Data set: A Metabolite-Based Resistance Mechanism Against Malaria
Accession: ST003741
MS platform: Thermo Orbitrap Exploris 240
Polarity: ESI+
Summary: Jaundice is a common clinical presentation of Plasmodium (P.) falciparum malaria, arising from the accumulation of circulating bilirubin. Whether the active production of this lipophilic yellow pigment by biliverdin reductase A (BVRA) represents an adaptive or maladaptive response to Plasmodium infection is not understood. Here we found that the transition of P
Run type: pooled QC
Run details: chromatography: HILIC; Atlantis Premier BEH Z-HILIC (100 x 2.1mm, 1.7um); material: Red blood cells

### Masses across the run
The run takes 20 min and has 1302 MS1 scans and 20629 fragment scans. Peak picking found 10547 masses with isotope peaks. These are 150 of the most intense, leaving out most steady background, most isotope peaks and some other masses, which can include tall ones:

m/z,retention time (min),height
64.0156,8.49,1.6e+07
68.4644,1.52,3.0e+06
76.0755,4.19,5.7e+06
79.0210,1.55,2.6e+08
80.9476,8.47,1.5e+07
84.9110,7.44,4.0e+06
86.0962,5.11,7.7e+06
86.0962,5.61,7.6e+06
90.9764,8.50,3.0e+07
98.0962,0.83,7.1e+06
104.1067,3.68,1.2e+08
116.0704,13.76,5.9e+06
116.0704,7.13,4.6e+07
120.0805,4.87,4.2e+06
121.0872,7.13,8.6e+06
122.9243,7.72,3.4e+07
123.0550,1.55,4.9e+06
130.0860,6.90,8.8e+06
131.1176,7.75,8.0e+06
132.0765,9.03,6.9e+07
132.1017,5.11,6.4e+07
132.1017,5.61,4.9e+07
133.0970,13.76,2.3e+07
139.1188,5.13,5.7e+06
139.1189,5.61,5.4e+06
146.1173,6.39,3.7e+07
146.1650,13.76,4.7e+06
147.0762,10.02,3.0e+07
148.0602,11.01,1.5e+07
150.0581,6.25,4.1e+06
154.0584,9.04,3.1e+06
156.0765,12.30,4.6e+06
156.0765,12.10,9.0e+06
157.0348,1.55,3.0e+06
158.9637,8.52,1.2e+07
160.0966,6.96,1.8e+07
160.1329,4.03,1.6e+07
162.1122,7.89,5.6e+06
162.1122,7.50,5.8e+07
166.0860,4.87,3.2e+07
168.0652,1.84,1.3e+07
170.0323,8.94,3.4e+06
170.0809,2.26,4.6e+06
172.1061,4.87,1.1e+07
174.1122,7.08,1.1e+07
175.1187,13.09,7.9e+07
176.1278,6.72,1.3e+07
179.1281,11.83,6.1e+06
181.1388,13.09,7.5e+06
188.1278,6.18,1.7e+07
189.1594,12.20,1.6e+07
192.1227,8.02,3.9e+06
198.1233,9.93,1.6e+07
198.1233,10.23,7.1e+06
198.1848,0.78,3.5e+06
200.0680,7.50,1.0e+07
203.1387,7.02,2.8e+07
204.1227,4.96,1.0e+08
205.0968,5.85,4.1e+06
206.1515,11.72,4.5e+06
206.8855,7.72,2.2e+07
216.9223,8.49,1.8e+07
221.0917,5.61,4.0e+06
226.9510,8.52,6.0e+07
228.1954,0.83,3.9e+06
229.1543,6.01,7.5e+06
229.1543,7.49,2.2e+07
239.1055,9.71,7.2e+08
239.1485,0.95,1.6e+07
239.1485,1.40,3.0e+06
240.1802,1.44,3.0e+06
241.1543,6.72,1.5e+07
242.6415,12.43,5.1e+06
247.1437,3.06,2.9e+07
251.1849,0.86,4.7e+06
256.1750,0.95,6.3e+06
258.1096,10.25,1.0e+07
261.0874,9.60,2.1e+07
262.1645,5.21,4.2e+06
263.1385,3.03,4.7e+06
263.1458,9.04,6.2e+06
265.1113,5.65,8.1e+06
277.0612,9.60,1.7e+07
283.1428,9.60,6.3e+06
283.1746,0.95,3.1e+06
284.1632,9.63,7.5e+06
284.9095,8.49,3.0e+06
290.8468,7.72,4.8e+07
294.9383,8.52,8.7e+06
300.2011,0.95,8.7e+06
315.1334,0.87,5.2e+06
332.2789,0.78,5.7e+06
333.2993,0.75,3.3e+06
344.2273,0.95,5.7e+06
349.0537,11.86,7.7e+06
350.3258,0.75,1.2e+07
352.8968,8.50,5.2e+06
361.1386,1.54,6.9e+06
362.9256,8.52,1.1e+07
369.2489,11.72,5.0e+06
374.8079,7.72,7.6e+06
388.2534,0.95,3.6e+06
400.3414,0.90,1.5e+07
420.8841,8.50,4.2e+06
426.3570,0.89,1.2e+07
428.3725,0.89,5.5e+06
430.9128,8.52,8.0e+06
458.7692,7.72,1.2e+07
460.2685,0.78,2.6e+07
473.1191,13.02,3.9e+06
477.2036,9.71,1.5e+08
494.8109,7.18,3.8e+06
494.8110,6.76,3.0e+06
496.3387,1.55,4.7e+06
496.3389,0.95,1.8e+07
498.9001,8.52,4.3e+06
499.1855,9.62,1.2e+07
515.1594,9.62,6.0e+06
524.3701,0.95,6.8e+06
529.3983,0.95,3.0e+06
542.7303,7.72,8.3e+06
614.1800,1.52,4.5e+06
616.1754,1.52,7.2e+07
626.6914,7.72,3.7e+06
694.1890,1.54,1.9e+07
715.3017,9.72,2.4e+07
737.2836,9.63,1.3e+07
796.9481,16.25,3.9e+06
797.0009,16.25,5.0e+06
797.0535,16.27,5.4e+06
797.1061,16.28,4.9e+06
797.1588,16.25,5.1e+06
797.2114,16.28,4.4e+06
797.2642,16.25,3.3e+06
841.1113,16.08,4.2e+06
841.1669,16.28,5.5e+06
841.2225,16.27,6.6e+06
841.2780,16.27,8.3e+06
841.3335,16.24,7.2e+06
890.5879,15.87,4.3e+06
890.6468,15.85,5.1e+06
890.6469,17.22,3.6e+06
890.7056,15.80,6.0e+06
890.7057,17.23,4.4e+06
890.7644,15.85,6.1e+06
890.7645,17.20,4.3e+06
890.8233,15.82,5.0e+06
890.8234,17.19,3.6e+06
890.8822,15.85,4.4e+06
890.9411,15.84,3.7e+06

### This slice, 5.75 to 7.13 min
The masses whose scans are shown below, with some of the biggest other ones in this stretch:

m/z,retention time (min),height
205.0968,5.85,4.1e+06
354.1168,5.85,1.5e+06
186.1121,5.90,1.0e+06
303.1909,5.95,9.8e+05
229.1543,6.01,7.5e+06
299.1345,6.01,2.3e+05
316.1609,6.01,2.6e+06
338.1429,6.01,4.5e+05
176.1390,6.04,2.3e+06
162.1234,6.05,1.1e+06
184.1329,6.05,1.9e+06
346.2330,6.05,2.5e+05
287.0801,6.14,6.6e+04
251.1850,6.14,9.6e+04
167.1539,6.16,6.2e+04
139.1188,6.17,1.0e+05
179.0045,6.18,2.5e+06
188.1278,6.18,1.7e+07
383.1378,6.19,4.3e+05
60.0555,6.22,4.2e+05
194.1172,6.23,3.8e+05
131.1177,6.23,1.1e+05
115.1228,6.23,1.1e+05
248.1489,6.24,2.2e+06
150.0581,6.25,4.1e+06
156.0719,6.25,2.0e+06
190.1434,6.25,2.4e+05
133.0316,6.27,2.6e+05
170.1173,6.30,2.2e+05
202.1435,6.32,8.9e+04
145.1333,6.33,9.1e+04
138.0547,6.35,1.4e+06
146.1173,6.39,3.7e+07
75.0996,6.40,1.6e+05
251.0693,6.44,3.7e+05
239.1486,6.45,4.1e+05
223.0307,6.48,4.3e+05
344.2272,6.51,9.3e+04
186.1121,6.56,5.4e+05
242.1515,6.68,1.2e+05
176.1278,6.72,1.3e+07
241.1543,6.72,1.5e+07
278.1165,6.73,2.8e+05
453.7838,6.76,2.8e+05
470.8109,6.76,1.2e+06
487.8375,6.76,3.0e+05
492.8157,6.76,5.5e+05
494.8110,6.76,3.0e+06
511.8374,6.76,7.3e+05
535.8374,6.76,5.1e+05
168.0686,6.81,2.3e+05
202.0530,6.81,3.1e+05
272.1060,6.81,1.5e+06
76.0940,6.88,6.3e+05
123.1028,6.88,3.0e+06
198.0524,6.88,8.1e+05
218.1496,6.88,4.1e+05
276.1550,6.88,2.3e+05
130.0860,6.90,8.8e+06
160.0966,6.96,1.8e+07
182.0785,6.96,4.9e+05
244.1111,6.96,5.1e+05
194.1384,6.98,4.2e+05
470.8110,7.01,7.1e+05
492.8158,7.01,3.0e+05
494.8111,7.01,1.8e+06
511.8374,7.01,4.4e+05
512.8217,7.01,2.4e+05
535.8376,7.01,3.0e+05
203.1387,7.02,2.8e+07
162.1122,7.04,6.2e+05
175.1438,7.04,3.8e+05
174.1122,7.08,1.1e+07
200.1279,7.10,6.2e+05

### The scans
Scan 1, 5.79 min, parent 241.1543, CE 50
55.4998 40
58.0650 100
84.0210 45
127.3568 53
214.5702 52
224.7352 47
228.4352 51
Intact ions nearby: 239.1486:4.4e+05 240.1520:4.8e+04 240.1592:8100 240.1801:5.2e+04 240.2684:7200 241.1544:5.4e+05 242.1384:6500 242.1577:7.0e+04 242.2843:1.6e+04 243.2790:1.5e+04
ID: Composition C12H21N2O3+; not identified further. This scan alone may not settle the call. Some main peaks are unassigned, so the spectrum may be mixed.

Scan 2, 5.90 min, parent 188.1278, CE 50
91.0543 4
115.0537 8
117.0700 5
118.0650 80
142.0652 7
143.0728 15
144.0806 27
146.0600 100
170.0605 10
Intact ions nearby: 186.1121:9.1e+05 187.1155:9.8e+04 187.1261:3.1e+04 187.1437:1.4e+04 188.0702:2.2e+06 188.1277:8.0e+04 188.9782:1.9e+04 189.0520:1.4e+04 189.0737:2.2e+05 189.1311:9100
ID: Tentative composition C9H18NO3+. This scan alone may not settle the call. Some main peaks are unassigned, so the spectrum may be mixed. The spectrum may be mixed.

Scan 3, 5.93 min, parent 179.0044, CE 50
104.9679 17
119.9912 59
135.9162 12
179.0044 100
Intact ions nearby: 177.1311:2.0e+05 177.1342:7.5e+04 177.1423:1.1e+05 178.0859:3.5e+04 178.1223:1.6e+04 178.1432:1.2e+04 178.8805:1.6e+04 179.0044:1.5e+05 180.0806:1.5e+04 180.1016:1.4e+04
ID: Likely inorganic or metal-containing ion. This scan alone may not settle the call.

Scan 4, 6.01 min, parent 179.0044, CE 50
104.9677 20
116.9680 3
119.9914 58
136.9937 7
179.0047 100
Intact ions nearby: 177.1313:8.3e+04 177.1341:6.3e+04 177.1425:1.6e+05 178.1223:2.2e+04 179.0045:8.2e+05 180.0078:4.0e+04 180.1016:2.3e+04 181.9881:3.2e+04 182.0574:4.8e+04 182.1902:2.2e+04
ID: Likely inorganic or metal-containing ion. This scan alone may not settle the call.

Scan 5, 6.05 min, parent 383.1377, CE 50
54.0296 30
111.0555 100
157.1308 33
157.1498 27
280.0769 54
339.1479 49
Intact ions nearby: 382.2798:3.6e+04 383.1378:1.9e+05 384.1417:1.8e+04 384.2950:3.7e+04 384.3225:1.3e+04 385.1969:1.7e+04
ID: Tentative composition C16H23N4O5S+.
Assigned peaks: 111.0555 C5H7N2O+ | 339.1479 C15H23N4O3S+ (CO2 lost)

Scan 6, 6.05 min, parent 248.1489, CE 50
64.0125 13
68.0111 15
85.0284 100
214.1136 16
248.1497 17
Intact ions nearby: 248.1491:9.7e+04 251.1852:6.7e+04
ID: Tentative composition C11H22NO5+.
Assigned peaks: 85.0284 C4H5O2+ | 248.1497 C11H22NO5+ (precursor)

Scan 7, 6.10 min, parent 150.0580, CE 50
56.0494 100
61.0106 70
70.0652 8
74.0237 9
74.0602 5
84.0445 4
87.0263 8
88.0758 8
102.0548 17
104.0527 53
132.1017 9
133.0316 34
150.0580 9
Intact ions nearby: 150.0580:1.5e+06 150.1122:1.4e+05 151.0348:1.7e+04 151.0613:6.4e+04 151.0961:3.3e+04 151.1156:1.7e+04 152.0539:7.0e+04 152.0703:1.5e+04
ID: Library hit: Methionine; C5H11NO2S; [M+H]+; CSCCC(N)C(=O)O. (Organic acids and derivatives / Carboxylic acids and derivatives).
Assigned peaks: 56.0494 C3H6N+ (C2H6O2S lost) | 61.0106 C2H5S+ (C3H7NO2 lost) | 74.0237 C2H4NO2+ (C3H8S lost) | 74.0602 C3H8NO+ (C2H4OS lost) | 84.0445 C4H6NO+ | 87.0263 C4H7S+ (CH5NO2 lost) | 102.0548 C4H8NO2+ (CH4S lost) | 104.0527 C4H10NS+ (CH2O2 lost) | 133.0316 C5H9O2S+ (NH3 lost) | 150.0580 C5H12NO2S+ (precursor)

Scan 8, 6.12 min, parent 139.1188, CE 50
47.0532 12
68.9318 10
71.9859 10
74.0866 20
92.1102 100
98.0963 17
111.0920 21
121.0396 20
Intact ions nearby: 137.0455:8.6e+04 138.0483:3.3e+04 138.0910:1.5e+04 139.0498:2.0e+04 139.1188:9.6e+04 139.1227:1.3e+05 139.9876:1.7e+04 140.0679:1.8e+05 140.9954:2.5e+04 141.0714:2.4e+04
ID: No confident formula. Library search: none. The spectrum may be mixed.

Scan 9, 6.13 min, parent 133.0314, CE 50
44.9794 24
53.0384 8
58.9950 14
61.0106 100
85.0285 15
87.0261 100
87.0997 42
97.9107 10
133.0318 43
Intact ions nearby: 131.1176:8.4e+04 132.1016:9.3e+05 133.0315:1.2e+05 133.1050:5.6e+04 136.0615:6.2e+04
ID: Elutes with scan 7, and the two masses fit one molecule, C5H11NO2S, as [M+H]+ there and [M+H-NH3]+ here. The ion is then C5H9O2S+.
Structure candidates for C5H8O2S [M+H]+, most likely first: 0.19 3-methylsulfanyloxolan-2-one, CSC1CCOC1=O | 0.81 something else
Assigned peaks: 44.9794 CHS+ (C4H8O2 lost) | 53.0384 C4H5+ (CH4O2S lost) | 58.9950 C2H3S+ (C3H6O2 lost) | 61.0106 C2H5S+ (C3H4O2 lost) | 85.0285 C4H5O2+ (CH4S lost) | 87.0261 C4H7S+ (CH2O2 lost) | 133.0318 C5H9O2S+ (precursor)

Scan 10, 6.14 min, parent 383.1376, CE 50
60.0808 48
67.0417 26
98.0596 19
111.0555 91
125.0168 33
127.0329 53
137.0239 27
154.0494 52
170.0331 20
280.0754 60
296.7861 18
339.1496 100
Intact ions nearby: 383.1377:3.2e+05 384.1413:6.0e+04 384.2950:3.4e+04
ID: Likely formula C16H22N4O5S ([M+H]+, ion C16H23N4O5S+). Likely class: Lactams.
Assigned peaks: 60.0808 C3H10N+ | 98.0596 C5H8NO+ | 111.0555 C5H7N2O+ | 125.0168 C5H5N2S+ | 127.0329 C5H7N2S+ | 137.0239 C7H5O3+ | 154.0494 C7H8NO3+ | 280.0754 C12H14N3O3S+

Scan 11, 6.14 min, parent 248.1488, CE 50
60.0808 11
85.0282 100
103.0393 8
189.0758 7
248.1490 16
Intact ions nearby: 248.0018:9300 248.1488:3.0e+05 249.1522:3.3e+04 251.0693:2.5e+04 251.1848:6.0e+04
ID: Probably CAR 4:0;O, C11H21NO5, as [M+H]+.
Assigned peaks: 60.0808 C3H10N+ | 85.0282 C4H5O2+ | 103.0393 C4H7O3+ | 189.0758 C8H13O5+ (C3H9N lost) | 248.1490 C11H22NO5+ (precursor)

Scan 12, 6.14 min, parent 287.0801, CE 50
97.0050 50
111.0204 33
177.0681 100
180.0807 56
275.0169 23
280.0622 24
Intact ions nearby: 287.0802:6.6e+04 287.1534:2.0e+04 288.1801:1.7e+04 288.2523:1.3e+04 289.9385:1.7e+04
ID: Tentative composition C9H21O6P2+. This scan alone may not settle the call.
Structure candidates for C9H20O6P2 [M+H]+, most likely first: 0.33 CCC1(COP(C)(=O)OC)COP(C)(=O)OC1 | 0.67 something else
Assigned peaks: 97.0050 CH6O3P+ | 111.0204 C2H8O3P+ | 177.0681 C7H14O3P+

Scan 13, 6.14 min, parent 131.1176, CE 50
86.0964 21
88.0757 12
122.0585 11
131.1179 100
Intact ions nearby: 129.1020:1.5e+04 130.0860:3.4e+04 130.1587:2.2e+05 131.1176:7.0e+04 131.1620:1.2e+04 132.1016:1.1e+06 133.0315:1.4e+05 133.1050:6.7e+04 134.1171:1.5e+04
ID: Likely formula C6H14N2O ([M+H]+, ion C6H15N2O+).
Structure candidates for C6H14N2O [M+H]+, most likely first: 0.14 isoleucinamide, CCC(C)C(N)C(N)=O | 0.05 CC(C)CC(N)C(N)=O | 0.04 2-(ethylamino)butanamide, CCNC(CC)C(N)=O | 0.77 something else
Assigned peaks: 86.0964 C5H12N+ (CH3NO lost) | 88.0757 C4H10NO+ (C2H5N lost) | 131.1179 C6H15N2O+ (precursor)

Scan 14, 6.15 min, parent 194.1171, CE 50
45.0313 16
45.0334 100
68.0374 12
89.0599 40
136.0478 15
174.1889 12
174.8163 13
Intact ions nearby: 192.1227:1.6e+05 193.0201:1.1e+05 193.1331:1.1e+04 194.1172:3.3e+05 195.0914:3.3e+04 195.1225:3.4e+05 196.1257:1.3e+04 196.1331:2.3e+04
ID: Small ions: 89.0599 C4H9O2+, 45.0334 C2H5O+. Possible markers: 89.0599 (polyethylene glycol unit). No confident formula. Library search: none.

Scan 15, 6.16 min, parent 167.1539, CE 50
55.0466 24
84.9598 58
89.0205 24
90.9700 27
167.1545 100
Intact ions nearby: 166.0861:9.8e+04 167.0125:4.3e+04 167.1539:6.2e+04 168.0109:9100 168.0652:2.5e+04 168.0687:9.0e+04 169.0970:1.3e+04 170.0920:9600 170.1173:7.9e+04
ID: Tentative composition C10H19N2+. Some main peaks are unassigned, so the spectrum may be mixed.

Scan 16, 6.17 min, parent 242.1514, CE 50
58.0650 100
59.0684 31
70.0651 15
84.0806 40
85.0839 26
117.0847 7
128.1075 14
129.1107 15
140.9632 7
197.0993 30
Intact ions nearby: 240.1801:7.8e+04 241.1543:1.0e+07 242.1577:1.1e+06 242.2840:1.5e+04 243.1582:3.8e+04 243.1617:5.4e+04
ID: Small ions: 84.0806 C5H10N+, 70.0651 C4H8N+, 58.0650 C3H8N+. Possible markers: 84.0806 (lysine or pipecolate immonium). No confident formula. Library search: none. The spectrum may be mixed.

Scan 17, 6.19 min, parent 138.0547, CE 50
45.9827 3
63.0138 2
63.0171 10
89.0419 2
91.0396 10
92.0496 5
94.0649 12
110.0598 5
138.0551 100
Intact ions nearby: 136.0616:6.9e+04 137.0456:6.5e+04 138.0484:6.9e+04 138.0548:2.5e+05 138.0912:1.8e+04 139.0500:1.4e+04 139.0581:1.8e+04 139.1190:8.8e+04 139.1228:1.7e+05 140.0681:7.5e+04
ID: Composition C7H8NO2+; not identified further.

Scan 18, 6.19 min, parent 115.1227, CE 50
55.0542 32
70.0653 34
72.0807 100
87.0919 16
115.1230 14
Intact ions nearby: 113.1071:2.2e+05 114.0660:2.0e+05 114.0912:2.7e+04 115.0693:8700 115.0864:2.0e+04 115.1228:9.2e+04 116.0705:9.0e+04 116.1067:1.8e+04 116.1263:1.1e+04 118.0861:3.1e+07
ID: Likely formula C6H14N2 ([M+H]+, ion C6H15N2+).
Structure candidates for C6H14N2 [M+H]+, most likely first: 0.05 2,4,5-trimethylimidazolidine, CC1NC(C)C(C)N1 | 0.04 2-methyl-1,3-diazepane, CC1NCCCCN1 | 0.04 N'-ethenylbutane-1,4-diamine, C=CNCCCCN | 0.03 2-(aziridin-1-yl)-2-methylpropan-1-amine, CC(C)(CN)N1CC1 | 0.84 something else
Assigned peaks: 55.0542 C4H7+ (C2H8N2 lost) | 70.0653 C4H8N+ (C2H7N lost) | 72.0807 C4H10N+ (C2H5N lost) | 87.0919 C4H11N2+ (C2H4 lost) | 115.1230 C6H15N2+ (precursor)

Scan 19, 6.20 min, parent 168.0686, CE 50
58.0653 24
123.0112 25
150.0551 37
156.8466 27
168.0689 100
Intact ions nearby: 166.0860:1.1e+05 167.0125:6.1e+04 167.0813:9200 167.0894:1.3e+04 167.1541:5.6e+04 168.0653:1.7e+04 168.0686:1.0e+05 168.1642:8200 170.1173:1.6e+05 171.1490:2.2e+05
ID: Composition C5H14NO3S+; not identified further. This scan alone may not settle the call.

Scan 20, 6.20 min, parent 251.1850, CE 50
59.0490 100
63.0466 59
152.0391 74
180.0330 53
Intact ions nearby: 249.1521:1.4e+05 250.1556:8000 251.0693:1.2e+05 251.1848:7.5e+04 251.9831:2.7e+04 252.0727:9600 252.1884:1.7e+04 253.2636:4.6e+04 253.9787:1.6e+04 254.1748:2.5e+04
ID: Tentative composition C12H27O5+. This scan alone may not settle the call. The spectrum may be mixed.

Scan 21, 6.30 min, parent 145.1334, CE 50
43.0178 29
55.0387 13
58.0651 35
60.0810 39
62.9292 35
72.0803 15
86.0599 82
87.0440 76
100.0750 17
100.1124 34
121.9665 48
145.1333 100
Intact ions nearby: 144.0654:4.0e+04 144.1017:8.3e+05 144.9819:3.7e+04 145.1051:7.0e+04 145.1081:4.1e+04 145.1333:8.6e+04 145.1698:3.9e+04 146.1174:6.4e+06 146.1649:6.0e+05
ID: Composition C7H17N2O+; not identified further.
Structure candidates for C7H17N2O [M]+, most likely first: 0.16 [2-(ethylamino)-2-oxoethyl]-trimethylazanium, CCNC(=O)C[N+](C)(C)C | 0.06 4-aminobutanoyl(trimethyl)azanium, C[N+](C)(C)C(=O)CCCN | 0.05 [2-(dimethylamino)-2-oxoethyl]-trimethylazanium, CN(C)C(=O)C[N+](C)(C)C | 0.04 [(2S)-1-amino-1-oxobutan-2-yl]-trimethylazanium, CCC(C(N)=O)[N+](C)(C)C | 0.69 something else
Assigned peaks: 43.0178 C2H3O+ | 58.0651 C3H8N+ (C4H9NO lost) | 60.0810 C3H10N+ (C4H7NO lost) | 72.0803 C4H10N+ (C3H7NO lost) | 86.0599 C4H8NO+ (C3H9N lost) | 100.0750 C5H10NO+ (C2H7N lost) | 100.1124 C6H14N+ (CH3NO lost) | 145.1333 C7H17N2O+ (precursor)

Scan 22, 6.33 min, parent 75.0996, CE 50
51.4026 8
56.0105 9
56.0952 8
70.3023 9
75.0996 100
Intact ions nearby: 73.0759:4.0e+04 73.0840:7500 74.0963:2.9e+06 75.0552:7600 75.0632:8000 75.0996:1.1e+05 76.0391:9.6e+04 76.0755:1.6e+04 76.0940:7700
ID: Composition C4H12N+; not identified further. What was isolated is the M+1 isotope of that ion.

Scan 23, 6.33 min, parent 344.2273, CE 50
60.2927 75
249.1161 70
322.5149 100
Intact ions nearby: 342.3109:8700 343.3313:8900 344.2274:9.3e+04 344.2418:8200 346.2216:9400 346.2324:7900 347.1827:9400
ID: Tentative composition C14H34NO8+. This scan alone may not settle the call. Some main peaks are unassigned, so the spectrum may be mixed.

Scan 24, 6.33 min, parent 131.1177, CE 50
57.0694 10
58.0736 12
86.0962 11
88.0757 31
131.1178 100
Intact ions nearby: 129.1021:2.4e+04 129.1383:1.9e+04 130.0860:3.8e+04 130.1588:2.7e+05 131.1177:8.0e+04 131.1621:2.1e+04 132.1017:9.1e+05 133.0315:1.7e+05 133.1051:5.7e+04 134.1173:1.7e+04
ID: Likely formula C6H14N2O ([M+H]+, ion C6H15N2O+).
Assigned peaks: 57.0694 C4H9+ (C2H6N2O lost) | 86.0962 C5H12N+ (CH3NO lost) | 88.0757 C4H10NO+ (C2H5N lost) | 131.1178 C6H15N2O+ (precursor)

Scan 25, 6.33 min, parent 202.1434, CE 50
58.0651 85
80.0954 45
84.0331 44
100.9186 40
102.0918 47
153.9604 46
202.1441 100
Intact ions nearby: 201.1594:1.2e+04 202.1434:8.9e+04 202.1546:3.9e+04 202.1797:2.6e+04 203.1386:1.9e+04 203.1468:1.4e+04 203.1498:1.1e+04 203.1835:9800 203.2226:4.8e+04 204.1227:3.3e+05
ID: Tentative composition C10H20NO3+.

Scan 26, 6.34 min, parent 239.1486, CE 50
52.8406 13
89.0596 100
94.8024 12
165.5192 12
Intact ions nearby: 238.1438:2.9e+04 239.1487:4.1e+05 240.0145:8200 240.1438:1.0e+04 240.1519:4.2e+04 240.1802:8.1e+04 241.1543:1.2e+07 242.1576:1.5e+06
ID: Composition C10H23O6+; not identified further. This scan alone may not settle the call.
Structure candidates for C10H22O6 [M+H]+, most likely first: 0.42 pentaethylene glycol, OCCOCCOCCOCCOCCO | 0.58 something else
Assigned peaks: 89.0596 C4H9O2+

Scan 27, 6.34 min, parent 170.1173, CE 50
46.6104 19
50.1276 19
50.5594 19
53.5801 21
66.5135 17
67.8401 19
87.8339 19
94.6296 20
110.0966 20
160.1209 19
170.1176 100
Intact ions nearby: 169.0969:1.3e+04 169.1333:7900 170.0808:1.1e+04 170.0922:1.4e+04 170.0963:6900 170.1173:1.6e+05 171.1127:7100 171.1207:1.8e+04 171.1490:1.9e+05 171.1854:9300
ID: Composition C9H16NO2+; not identified further. This scan alone may not settle the call. Some main peaks are unassigned, so the spectrum may be mixed.

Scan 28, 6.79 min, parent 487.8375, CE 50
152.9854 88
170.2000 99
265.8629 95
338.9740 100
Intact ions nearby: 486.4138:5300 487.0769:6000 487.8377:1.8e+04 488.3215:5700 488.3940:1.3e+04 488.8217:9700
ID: Likely inorganic or metal-containing ion.

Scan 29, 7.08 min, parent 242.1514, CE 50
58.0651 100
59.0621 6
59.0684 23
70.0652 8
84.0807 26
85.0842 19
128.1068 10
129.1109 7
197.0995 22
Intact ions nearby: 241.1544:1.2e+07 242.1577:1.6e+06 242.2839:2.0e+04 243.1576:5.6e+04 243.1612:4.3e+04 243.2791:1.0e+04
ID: Small ions: 128.1068 C7H14NO+, 84.0807 C5H10N+, 70.0652 C4H8N+, 58.0651 C3H8N+. Possible markers: 84.0807 (lysine or pipecolate immonium). No confident formula. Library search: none. The spectrum may be mixed.

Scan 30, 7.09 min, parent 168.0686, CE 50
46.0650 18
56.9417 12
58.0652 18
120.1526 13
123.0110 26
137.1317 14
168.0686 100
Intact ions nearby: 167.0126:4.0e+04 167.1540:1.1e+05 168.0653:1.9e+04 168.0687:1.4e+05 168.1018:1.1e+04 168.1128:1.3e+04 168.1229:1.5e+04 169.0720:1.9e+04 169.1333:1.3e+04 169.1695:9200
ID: [M+H]+ of C5H13NO3S; best candidate, uncertain: 3-(dimethylamino)propane-1-sulfonic acid, CN(C)CCCS(=O)(=O)O. Likely class: Organic sulfonic acids and derivatives.
Structure candidates for C5H13NO3S [M+H]+, most likely first: 0.65 3-(dimethylamino)propane-1-sulfonic acid, CN(C)CCCS(=O)(=O)O | 0.35 something else
Assigned peaks: 46.0650 C2H8N+ | 58.0652 C3H8N+ | 123.0110 C3H7O3S+ (C2H7N lost) | 168.0686 C5H14NO3S+ (precursor)

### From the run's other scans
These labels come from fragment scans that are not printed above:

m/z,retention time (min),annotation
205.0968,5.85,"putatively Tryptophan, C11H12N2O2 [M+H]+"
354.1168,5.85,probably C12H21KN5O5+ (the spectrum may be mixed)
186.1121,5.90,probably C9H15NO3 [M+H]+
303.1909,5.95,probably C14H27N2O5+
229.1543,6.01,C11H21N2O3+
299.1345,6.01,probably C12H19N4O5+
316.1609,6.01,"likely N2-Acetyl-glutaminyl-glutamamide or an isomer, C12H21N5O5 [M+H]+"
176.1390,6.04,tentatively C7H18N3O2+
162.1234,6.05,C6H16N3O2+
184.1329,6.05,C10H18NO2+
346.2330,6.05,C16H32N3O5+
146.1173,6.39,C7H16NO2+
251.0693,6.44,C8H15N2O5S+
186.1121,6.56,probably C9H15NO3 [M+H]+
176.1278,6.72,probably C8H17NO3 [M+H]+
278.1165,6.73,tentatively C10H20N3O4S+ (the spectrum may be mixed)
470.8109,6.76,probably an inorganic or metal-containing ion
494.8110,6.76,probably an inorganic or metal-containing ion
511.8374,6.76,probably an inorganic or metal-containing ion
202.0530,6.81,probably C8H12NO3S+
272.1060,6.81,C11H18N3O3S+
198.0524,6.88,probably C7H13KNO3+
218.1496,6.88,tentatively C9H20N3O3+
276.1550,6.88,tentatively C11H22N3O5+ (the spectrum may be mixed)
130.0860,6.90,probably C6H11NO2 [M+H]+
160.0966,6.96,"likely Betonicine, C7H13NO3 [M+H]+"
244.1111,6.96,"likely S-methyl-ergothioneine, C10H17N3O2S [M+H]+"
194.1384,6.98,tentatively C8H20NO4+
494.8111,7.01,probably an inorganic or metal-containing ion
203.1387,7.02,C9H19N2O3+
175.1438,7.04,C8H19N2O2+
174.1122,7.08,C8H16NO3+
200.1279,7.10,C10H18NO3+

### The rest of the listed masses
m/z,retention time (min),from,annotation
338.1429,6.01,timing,probably [M+Na]+ of the molecule that gives 316.1609 (likely N2-Acetyl-glutaminyl-glutamamide or an isomer)
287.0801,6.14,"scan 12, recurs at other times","tentatively C9H21O6P2+ (perhaps background, or a peak's tail)"
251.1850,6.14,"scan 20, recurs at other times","tentatively C12H27O5+ (the spectrum may be mixed) (perhaps background, or a peak's tail)"
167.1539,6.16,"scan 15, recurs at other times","tentatively C10H19N2+ (the spectrum may be mixed) (perhaps background, or a peak's tail)"
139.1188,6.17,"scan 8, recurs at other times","unknown (perhaps background, or a peak's tail)"
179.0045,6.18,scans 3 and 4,probably an inorganic or metal-containing ion
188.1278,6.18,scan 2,tentatively C9H18NO3+ (the spectrum may be mixed)
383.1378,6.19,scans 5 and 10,probably C16H22N4O5S [M+H]+
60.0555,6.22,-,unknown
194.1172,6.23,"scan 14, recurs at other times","unknown (perhaps background, or a peak's tail)"
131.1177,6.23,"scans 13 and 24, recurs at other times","probably C6H14N2O [M+H]+ (perhaps background, or a peak's tail)"
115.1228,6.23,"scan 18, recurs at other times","probably C6H14N2 [M+H]+ (perhaps background, or a peak's tail)"
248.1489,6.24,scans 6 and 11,"likely CAR 4:0;O, C11H21NO5 [M+H]+"
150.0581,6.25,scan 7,"putatively Methionine, C5H11NO2S [M+H]+"
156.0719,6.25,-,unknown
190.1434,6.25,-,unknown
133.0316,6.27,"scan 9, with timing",probably [M+H-NH3]+ of the molecule that gives 150.0581 (putatively Methionine)
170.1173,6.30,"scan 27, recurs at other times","probably C9H16NO2+ (the spectrum may be mixed) (perhaps background, or a peak's tail)"
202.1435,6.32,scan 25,tentatively C10H20NO3+
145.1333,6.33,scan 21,C7H17N2O+
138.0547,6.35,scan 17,probably C7H8NO2+
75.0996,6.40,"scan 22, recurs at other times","perhaps an isotope peak of C4H12N+ (perhaps background, or a peak's tail)"
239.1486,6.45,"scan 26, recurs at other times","probably C10H23O6+ (perhaps background, or a peak's tail)"
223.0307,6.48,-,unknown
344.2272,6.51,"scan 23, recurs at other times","tentatively C14H34NO8+ (the spectrum may be mixed) (perhaps background, or a peak's tail)"
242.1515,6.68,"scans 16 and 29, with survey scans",probably an isotope peak of 241.1543
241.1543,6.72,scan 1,probably C12H21N2O3+ (the spectrum may be mixed)
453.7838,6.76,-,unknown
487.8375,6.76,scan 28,probably an inorganic or metal-containing ion
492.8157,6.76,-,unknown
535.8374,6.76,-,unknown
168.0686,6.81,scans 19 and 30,"tentatively 3-(dimethylamino)propane-1-sulfonic acid, C5H13NO3S [M+H]+, usually a lab contaminant"
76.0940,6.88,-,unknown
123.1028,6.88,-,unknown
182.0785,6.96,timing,probably [M+Na]+ of the molecule that gives 160.0966 (likely Betonicine)
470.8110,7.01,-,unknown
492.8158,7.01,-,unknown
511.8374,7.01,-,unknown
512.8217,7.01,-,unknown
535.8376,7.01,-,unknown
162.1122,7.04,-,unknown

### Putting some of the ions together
- At 6.01 min, 2 masses probably come from one molecule, likely N2-Acetyl-glutaminyl-glutamamide or an isomer (C12H21N5O5): 316.1609 [M+H]+ and 338.1429 [M+Na]+.
- At 6.25 min, 2 masses probably come from one molecule, putatively Methionine (C5H11NO2S): 150.0581 [M+H]+ and 133.0316 [M+H-NH3]+.
- At 6.96 min, 2 masses probably come from one molecule, likely Betonicine (C7H13NO3): 160.0966 [M+H]+ and 182.0785 [M+Na]+.